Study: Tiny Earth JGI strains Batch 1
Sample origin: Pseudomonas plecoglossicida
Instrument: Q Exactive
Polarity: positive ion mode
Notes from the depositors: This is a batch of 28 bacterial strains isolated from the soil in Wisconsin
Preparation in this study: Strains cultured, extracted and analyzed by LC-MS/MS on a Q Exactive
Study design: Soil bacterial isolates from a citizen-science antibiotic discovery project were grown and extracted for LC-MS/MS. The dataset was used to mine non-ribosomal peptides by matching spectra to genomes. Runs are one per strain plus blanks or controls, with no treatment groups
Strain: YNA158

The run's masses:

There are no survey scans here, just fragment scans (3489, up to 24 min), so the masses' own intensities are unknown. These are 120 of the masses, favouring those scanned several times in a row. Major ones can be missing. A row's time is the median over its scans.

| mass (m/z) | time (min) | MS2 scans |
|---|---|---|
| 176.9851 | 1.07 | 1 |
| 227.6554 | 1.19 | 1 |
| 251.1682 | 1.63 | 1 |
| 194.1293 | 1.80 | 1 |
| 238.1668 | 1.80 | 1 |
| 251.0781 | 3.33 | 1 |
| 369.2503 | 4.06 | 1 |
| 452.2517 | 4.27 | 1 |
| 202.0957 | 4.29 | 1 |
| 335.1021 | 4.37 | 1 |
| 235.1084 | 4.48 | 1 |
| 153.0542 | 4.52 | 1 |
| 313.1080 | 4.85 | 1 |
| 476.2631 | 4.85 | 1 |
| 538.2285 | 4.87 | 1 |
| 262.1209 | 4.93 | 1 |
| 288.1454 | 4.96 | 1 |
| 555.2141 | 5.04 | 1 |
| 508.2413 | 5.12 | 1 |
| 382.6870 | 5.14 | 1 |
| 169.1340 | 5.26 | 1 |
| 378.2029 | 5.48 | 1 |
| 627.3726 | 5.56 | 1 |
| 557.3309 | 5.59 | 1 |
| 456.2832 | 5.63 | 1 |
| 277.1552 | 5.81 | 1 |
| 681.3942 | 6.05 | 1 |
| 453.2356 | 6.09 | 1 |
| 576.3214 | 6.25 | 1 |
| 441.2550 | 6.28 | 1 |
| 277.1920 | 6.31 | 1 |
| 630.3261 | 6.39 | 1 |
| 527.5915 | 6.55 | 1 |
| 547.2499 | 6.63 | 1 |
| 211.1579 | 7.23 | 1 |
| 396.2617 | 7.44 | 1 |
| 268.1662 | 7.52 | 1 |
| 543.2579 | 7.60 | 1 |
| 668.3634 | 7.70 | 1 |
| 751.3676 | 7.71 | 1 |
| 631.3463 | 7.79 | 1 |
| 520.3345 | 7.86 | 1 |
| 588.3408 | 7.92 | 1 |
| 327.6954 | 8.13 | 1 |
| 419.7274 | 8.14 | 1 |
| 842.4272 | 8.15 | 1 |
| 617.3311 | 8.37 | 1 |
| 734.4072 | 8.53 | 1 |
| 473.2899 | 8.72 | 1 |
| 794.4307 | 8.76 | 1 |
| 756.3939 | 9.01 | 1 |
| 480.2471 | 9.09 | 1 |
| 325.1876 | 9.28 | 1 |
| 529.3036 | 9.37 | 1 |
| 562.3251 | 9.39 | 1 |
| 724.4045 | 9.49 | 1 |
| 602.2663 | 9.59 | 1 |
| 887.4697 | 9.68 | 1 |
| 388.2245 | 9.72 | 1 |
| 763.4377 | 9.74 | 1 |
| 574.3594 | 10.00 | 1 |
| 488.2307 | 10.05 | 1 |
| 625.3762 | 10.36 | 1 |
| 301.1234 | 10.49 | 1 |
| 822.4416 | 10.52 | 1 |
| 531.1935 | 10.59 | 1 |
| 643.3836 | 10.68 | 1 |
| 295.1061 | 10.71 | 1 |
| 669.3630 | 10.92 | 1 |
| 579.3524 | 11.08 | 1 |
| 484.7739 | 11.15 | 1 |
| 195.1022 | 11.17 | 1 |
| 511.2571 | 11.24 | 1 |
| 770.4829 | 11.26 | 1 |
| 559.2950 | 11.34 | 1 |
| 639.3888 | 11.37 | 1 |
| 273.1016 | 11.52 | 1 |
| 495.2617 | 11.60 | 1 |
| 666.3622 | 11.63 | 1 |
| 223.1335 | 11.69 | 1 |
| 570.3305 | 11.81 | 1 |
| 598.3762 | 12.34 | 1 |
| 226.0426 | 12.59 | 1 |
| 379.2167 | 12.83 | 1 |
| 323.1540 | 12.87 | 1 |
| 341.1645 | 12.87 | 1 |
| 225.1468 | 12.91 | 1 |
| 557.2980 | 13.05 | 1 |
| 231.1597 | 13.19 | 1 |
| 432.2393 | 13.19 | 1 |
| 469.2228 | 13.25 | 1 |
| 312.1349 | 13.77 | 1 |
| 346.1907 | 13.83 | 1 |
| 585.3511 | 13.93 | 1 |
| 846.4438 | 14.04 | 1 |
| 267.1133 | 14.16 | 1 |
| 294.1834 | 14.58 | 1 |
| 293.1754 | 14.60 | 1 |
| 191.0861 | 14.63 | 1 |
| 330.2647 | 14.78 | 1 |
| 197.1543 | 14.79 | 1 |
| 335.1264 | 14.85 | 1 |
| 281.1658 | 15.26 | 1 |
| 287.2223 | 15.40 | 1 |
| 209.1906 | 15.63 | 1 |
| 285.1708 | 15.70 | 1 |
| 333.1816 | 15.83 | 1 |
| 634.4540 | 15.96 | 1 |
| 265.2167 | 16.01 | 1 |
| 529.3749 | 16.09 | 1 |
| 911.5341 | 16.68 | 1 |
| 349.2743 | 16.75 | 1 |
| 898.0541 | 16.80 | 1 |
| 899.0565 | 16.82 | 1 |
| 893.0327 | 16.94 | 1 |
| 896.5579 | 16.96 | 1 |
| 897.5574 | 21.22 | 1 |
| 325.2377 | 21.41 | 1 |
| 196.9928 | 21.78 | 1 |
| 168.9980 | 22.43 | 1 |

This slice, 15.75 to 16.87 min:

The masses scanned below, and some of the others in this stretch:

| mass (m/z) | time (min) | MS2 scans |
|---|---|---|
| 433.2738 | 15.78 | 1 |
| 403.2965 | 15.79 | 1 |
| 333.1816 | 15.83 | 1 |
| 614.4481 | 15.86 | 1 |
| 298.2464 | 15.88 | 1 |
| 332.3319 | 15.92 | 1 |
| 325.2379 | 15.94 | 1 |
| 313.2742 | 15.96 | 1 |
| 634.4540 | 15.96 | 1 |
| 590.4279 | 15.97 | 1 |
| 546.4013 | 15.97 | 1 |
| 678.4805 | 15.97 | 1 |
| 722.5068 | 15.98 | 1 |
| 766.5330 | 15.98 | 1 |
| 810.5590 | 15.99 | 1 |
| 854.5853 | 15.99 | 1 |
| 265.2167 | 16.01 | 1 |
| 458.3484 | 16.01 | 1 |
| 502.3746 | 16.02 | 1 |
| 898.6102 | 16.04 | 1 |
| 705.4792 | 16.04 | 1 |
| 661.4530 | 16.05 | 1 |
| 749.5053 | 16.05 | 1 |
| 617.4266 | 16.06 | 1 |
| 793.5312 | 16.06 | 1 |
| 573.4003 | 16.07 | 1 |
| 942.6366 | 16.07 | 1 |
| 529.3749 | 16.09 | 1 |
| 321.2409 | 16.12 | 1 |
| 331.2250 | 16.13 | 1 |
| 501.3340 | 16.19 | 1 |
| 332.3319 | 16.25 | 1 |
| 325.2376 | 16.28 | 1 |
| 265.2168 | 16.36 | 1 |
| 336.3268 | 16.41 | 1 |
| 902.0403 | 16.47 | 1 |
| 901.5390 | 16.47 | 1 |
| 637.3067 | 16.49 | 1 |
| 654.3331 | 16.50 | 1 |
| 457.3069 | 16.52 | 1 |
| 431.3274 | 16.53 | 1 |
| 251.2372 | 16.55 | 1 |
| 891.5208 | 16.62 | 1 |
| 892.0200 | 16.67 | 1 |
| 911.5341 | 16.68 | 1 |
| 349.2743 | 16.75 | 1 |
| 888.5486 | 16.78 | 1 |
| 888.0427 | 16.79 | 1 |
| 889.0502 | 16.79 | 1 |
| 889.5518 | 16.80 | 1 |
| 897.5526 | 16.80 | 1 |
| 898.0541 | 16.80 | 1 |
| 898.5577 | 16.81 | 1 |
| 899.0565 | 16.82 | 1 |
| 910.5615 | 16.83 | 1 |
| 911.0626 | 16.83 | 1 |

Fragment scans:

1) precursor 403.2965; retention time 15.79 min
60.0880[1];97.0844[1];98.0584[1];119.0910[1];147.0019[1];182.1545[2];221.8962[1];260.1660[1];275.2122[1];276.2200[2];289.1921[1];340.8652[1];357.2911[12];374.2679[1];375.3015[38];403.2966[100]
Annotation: Ion formula C24H39N2O3+; adduct and structure open. Estimated probability 0.95.

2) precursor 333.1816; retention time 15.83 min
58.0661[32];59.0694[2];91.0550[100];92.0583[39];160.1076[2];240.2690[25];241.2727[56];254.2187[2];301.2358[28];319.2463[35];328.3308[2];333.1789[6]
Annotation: Peaks explained: 91.0550 C7H7+, 58.0661 C3H8N+. Best ion formula, uncertain: C18H25N2O4+. Estimated probability 0.79.

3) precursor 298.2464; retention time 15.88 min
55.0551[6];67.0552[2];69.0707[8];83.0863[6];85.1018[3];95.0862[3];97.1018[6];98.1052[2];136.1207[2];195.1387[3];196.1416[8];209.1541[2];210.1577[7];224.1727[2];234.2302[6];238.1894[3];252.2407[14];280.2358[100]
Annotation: Neutral losses: H2O to 280.2358, CH2O2 to 252.2407. Fragments with one fitting formula: 97.1018 C7H13+, 83.0863 C6H11+.

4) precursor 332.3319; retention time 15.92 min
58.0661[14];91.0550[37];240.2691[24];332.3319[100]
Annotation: Fragment formulas: 240.2691 C16H34N+, 91.0550 C7H7+, 58.0661 C3H8N+. [M]+ of C23H42N: Benzyl-dimethyl-tetradecylammonium, CCCCCCCCCCCCCC[N+](C)(C)Cc1ccccc1, or an isomer much like it. Estimated probability 0.97. Likely class: Benzene and substituted derivatives.

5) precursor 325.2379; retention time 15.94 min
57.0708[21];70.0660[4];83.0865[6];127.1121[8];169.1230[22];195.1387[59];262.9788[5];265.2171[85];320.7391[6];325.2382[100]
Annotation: C19H33O4+; most likely C19H32O4 as [M+H]+. No structure assigned. Estimated probability 0.93.

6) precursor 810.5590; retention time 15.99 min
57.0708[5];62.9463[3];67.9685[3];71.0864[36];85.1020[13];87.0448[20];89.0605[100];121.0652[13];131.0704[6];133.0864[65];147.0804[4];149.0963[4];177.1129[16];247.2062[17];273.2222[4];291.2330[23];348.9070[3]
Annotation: Fragments: 133.0864 C6H13O3+, 89.0605 C4H9O2+, 71.0864 C5H11+. C41H80NO14+; most likely C41H76O14 as [M+NH4]+. No structure assigned. Estimated probability 0.94. Likely class: Phenol ethers.
Possible structures for C41H76O14 [M+NH4]+ (probability):
CCCCCCCCCc1ccc(OCCOCCOCCOCCOCCOCCOCCOCCOCCOCCOCCOCCOCCO)cc1 (0.46)
CCCCCCC(C)(C)c1ccc(OCCOCCOCCOCCOCCOCCOCCOCCOCCOCCOCCOCCOCCO)cc1 (0.07)
CCC(C)CCC(CC)c1ccc(OCCOCCOCCOCCOCCOCCOCCOCCOCCOCCOCCOCCOCCO)cc1 (0.05)
CCCCCC(C)(CC)c1ccc(OCCOCCOCCOCCOCCOCCOCCOCCOCCOCCOCCOCCOCCO)cc1 (0.04)
not listed (0.38)

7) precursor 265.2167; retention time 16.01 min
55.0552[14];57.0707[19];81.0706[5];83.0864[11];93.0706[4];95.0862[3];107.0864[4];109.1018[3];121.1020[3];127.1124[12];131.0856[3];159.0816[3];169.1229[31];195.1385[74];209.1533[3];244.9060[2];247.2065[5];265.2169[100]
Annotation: Peaks explained: 195.1385 C12H19O2+, 169.1229 C10H17O2+, 57.0707 C4H9+, 55.0552 C4H7+. Ion formula C17H29O2+; adduct and structure open. Estimated probability 0.99.

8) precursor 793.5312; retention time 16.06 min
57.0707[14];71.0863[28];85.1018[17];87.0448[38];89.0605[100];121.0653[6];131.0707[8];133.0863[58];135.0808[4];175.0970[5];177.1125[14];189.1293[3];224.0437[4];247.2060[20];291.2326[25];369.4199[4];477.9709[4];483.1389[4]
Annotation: Elutes with scan 6, and together they fit one molecule, C41H76O14, as [M+NH4]+ there and [M+H]+ here. Fragment formulas: 133.0863 C6H13O3+, 89.0605 C4H9O2+, 87.0448 C4H7O2+. [M+H]+ of C41H76O14, probably CCCCCCCCCc1ccc(OCCOCCOCCOCCOCCOCCOCCOCCOCCOCCOCCOCCOCCO)cc1. Estimated probability 0.73.
Possible structures for C41H76O14 [M+H]+ (probability):
CCCCCCCCCc1ccc(OCCOCCOCCOCCOCCOCCOCCOCCOCCOCCOCCOCCOCCO)cc1 (0.73)
not listed (0.27)

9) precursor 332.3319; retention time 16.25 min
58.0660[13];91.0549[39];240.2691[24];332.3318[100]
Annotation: Peaks explained: 240.2691 C16H34N+, 91.0549 C7H7+, 58.0660 C3H8N+. [M]+ of C23H42N: Benzyl-dimethyl-tetradecylammonium, CCCCCCCCCCCCCC[N+](C)(C)Cc1ccccc1, or an isomer much like it. Estimated probability 0.97. Likely class: Benzene and substituted derivatives.

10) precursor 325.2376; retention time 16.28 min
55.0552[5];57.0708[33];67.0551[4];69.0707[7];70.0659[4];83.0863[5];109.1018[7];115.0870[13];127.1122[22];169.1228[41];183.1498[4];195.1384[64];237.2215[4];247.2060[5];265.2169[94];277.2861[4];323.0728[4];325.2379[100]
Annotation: Assigned ions: 265.2169 C17H29O2+, 195.1384 C12H19O2+, 169.1228 C10H17O2+, 127.1122 C8H15O+, 109.1018 C8H13+, 57.0708 C4H9+. C19H33O4+; most likely C19H32O4 as [M+H]+. No structure assigned. Estimated probability 0.93.

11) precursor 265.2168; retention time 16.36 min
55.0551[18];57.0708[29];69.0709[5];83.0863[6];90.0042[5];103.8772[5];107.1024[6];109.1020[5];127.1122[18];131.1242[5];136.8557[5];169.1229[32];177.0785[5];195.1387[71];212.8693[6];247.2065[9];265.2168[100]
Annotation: Fragments: 195.1387 C12H19O2+, 169.1229 C10H17O2+, 127.1122 C8H15O+, 57.0708 C4H9+. Ion formula C17H29O2+; adduct and structure open. Estimated probability 0.99.

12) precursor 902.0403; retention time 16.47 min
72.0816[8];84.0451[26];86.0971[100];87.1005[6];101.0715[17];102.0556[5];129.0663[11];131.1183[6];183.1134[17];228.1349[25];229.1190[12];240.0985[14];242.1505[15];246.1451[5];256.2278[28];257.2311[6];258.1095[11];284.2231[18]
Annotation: Fragments with one fitting formula: 131.1183 C6H15N2O+, 129.0663 C5H9N2O2+, 101.0715 C4H9N2O+, 86.0971 C5H12N+, 84.0451 C4H6NO+.

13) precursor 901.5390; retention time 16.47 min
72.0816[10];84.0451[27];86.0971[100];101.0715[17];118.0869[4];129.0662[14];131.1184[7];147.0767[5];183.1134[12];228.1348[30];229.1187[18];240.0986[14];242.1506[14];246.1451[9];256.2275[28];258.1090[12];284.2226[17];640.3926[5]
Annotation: Fragments with one fitting formula: 131.1184 C6H15N2O+, 129.0662 C5H9N2O2+, 101.0715 C4H9N2O+, 86.0971 C5H12N+, 84.0451 C4H6NO+.

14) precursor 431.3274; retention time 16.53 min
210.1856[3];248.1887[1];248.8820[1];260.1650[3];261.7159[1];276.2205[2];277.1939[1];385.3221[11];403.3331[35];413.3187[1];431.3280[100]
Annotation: Assigned product ions: 403.3331 C25H43N2O2+, 385.3221 C25H41N2O+. Best ion formula, uncertain: C26H43N2O3+. Estimated probability 0.85.

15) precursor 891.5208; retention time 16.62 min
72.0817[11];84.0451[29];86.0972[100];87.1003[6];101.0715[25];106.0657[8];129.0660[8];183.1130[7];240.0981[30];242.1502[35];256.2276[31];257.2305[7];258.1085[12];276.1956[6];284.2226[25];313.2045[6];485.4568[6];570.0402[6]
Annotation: Fragments with one fitting formula: 129.0660 C5H9N2O2+, 106.0657 C7H8N+, 101.0715 C4H9N2O+, 86.0972 C5H12N+, 84.0451 C4H6NO+.

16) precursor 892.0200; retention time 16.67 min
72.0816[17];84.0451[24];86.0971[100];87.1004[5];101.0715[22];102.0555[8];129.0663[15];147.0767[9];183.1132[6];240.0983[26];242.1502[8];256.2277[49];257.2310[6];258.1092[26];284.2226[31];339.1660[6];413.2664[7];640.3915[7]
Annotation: Fragments with one fitting formula: 147.0767 C5H11N2O3+, 129.0663 C5H9N2O2+, 101.0715 C4H9N2O+, 86.0971 C5H12N+, 84.0451 C4H6NO+.

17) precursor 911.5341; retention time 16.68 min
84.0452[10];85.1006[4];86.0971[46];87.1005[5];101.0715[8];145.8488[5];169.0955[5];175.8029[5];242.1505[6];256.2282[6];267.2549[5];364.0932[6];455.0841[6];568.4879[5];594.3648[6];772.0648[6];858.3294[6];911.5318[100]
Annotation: Fragments with one fitting formula: 101.0715 C4H9N2O+, 86.0971 C5H12N+, 84.0452 C4H6NO+.

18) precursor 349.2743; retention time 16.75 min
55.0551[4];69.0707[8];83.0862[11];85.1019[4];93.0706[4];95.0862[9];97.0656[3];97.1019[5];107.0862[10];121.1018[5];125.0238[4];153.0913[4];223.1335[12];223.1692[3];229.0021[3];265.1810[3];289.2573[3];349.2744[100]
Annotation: Assigned ions: 223.1335 C13H19O3+, 107.0862 C8H11+, 95.0862 C7H11+, 83.0862 C6H11+. Ion formula C22H37O3+; adduct and structure open. Estimated probability 0.98.

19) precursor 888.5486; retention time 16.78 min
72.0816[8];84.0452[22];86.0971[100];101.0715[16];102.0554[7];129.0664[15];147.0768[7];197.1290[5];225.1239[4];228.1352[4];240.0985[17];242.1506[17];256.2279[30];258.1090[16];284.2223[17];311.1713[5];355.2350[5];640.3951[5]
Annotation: Fragments with one fitting formula: 147.0768 C5H11N2O3+, 129.0664 C5H9N2O2+, 101.0715 C4H9N2O+, 86.0971 C5H12N+, 84.0452 C4H6NO+.

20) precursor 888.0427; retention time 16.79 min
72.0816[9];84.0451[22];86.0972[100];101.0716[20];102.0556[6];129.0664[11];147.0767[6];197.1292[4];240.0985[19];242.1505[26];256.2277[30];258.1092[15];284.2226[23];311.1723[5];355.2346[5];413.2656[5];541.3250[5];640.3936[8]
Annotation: Fragments with one fitting formula: 129.0664 C5H9N2O2+, 102.0556 C4H8NO2+, 101.0716 C4H9N2O+, 86.0972 C5H12N+, 84.0451 C4H6NO+.

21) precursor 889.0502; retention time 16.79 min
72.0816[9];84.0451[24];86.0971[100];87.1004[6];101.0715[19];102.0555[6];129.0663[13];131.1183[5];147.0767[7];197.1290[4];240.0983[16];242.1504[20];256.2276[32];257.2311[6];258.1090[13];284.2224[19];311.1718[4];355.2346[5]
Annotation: Fragments with one fitting formula: 147.0767 C5H11N2O3+, 129.0663 C5H9N2O2+, 101.0715 C4H9N2O+, 86.0971 C5H12N+, 84.0451 C4H6NO+.

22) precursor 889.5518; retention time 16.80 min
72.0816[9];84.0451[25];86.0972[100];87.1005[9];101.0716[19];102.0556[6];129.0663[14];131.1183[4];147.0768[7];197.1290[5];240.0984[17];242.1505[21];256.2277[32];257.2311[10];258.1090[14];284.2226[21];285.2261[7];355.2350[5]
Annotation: Fragments with one fitting formula: 147.0768 C5H11N2O3+, 129.0663 C5H9N2O2+, 101.0716 C4H9N2O+, 86.0972 C5H12N+, 84.0451 C4H6NO+.

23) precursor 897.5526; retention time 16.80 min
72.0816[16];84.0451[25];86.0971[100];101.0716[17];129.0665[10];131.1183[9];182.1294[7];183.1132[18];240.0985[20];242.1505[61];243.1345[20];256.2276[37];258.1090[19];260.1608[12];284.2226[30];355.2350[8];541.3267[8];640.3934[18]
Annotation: Fragments with one fitting formula: 131.1183 C6H15N2O+, 129.0665 C5H9N2O2+, 101.0716 C4H9N2O+, 86.0971 C5H12N+, 84.0451 C4H6NO+.

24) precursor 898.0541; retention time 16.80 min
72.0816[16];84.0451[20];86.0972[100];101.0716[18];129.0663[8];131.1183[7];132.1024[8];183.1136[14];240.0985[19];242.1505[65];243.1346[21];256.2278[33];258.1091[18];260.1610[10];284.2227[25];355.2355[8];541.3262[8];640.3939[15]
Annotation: Fragments with one fitting formula: 132.1024 C6H14NO2+, 129.0663 C5H9N2O2+, 101.0716 C4H9N2O+, 86.0972 C5H12N+, 84.0451 C4H6NO+.

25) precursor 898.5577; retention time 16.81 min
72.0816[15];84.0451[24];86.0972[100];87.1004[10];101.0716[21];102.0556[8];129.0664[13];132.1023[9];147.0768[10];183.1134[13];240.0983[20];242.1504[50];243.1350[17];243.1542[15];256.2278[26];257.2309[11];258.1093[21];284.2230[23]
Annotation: Fragments with one fitting formula: 147.0768 C5H11N2O3+, 129.0664 C5H9N2O2+, 101.0716 C4H9N2O+, 86.0972 C5H12N+, 84.0451 C4H6NO+.

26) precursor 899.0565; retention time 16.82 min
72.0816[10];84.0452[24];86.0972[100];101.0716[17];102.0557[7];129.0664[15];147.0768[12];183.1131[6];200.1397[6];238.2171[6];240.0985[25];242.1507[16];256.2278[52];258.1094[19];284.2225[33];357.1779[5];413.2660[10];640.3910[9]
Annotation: Fragments with one fitting formula: 147.0768 C5H11N2O3+, 129.0664 C5H9N2O2+, 101.0716 C4H9N2O+, 86.0972 C5H12N+, 84.0452 C4H6NO+.

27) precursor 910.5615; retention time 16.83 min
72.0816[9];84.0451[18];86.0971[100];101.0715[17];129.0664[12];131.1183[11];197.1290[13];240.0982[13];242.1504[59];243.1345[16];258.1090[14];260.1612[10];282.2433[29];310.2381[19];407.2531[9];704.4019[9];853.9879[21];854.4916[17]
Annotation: Fragments with one fitting formula: 131.1183 C6H15N2O+, 129.0664 C5H9N2O2+, 101.0715 C4H9N2O+, 86.0971 C5H12N+, 84.0451 C4H6NO+.

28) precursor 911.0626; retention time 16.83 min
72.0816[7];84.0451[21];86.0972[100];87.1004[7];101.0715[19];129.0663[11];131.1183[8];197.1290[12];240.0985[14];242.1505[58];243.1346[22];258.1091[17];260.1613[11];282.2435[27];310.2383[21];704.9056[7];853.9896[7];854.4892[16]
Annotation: Fragments with one fitting formula: 131.1183 C6H15N2O+, 129.0663 C5H9N2O2+, 101.0715 C4H9N2O+, 86.0972 C5H12N+, 84.0451 C4H6NO+.

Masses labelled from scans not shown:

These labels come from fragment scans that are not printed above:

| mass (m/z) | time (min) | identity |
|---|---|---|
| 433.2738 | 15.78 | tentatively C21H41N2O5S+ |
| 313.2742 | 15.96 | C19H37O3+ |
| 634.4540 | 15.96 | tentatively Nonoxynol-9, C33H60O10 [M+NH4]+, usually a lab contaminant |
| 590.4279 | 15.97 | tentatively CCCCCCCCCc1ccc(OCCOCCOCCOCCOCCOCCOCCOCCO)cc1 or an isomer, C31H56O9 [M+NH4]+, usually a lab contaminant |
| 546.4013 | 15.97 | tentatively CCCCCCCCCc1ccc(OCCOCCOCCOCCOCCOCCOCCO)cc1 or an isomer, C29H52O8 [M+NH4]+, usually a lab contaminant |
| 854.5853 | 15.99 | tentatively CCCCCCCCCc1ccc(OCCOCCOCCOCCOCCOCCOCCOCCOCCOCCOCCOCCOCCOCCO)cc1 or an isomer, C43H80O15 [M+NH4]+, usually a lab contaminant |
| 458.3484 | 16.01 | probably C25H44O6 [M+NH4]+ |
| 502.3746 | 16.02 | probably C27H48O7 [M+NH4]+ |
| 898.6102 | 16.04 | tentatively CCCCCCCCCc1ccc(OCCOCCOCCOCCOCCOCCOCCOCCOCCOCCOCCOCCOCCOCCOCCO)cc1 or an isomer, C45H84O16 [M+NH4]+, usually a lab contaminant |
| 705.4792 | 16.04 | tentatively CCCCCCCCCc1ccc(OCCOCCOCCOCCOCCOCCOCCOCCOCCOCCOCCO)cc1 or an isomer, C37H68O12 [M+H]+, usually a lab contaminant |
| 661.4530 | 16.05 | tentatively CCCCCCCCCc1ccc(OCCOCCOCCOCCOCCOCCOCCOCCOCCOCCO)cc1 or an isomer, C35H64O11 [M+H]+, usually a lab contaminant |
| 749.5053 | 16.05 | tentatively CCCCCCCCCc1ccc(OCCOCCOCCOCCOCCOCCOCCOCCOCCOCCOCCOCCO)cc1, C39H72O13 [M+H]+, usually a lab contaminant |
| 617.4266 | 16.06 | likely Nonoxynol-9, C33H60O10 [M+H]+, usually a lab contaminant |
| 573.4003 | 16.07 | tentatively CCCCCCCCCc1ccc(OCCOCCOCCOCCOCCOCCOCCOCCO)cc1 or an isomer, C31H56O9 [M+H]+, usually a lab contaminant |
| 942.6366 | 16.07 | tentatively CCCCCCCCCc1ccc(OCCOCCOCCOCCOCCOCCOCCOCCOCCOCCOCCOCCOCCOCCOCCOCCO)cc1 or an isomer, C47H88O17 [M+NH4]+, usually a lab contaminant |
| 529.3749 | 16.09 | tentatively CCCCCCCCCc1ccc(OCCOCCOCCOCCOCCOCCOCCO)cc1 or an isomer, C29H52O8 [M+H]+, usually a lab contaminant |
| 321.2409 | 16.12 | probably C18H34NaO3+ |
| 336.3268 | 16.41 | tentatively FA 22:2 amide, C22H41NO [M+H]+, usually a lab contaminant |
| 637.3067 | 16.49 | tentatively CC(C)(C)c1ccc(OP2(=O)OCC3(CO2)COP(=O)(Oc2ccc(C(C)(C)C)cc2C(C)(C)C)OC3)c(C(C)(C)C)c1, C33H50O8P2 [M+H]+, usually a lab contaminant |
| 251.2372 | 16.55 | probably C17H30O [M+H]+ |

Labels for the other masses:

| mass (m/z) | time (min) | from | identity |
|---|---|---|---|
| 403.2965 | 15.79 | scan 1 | C24H39N2O3+ |
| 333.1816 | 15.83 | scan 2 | tentatively C18H25N2O4+ |
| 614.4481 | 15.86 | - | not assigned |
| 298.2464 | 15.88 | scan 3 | not assigned |
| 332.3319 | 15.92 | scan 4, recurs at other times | Benzyl-dimethyl-tetradecylammonium or an isomer, C23H42N [M]+, usually a lab contaminant (perhaps background, or a peak's tail) |
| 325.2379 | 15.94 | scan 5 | probably C19H32O4 [M+H]+ |
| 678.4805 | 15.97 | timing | probably [M+NH4]+ of the molecule that gives 661.4530 (C35H64O11), usually a lab contaminant |
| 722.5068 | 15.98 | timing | probably [M+NH4]+ of the molecule that gives 705.4792 (C37H68O12), usually a lab contaminant |
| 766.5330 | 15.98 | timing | probably [M+NH4]+ of the molecule that gives 749.5053 (C39H72O13), usually a lab contaminant |
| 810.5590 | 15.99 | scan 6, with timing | probably [M+NH4]+ of the molecule that gives 793.5312 (C41H76O14), usually a lab contaminant |
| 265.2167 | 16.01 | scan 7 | C17H29O2+ |
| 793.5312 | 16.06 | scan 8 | likely CCCCCCCCCc1ccc(OCCOCCOCCOCCOCCOCCOCCOCCOCCOCCOCCOCCOCCO)cc1, C41H76O14 [M+H]+, usually a lab contaminant |
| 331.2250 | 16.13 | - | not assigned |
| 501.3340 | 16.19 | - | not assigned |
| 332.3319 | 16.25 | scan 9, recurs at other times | Benzyl-dimethyl-tetradecylammonium or an isomer, C23H42N [M]+, usually a lab contaminant (perhaps background, or a peak's tail) |
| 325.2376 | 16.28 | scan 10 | probably C19H32O4 [M+H]+ |
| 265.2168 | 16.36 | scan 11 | C17H29O2+ |
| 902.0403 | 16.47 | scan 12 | not assigned |
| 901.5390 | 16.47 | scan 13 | not assigned |
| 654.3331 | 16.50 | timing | probably [M+NH4]+ of the molecule that gives 637.3067 (C33H50O8P2), usually a lab contaminant |
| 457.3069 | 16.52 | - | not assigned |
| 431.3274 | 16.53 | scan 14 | tentatively C26H43N2O3+ |
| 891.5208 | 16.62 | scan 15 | not assigned |
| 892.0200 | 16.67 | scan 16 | not assigned |
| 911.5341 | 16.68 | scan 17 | not assigned |
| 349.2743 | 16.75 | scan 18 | C22H37O3+ |
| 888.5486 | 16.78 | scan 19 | not assigned |
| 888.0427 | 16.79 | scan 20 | not assigned |
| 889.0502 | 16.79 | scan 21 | not assigned |
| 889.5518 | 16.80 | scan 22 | not assigned |
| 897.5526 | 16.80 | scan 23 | not assigned |
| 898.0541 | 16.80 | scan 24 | not assigned |
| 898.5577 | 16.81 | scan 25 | not assigned |
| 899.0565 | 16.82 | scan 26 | not assigned |
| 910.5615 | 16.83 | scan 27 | not assigned |
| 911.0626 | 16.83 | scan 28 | not assigned |

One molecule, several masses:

- At 16.04 min, 2 masses probably come from one molecule, tentatively CCCCCCCCCc1ccc(OCCOCCOCCOCCOCCOCCOCCOCCOCCOCCOCCO)cc1 or an isomer (C37H68O12), usually a lab contaminant: 705.4792 [M+H]+ and 722.5068 [M+NH4]+.
- At 16.05 min, 2 masses probably come from one molecule, tentatively CCCCCCCCCc1ccc(OCCOCCOCCOCCOCCOCCOCCOCCOCCOCCO)cc1 or an isomer (C35H64O11), usually a lab contaminant: 661.4530 [M+H]+ and 678.4805 [M+NH4]+.
- At 16.05 min, 2 masses probably come from one molecule, tentatively CCCCCCCCCc1ccc(OCCOCCOCCOCCOCCOCCOCCOCCOCCOCCOCCOCCO)cc1 (C39H72O13), usually a lab contaminant: 749.5053 [M+H]+ and 766.5330 [M+NH4]+.
- At 16.06 min, 2 masses probably come from one molecule, likely CCCCCCCCCc1ccc(OCCOCCOCCOCCOCCOCCOCCOCCOCCOCCOCCOCCOCCO)cc1 (C41H76O14), usually a lab contaminant: 793.5312 [M+H]+ and 810.5590 [M+NH4]+.
- At 16.49 min, 2 masses probably come from one molecule, tentatively CC(C)(C)c1ccc(OP2(=O)OCC3(CO2)COP(=O)(Oc2ccc(C(C)(C)C)cc2C(C)(C)C)OC3)c(C(C)(C)C)c1 (C33H50O8P2), usually a lab contaminant: 637.3067 [M+H]+ and 654.3331 [M+NH4]+.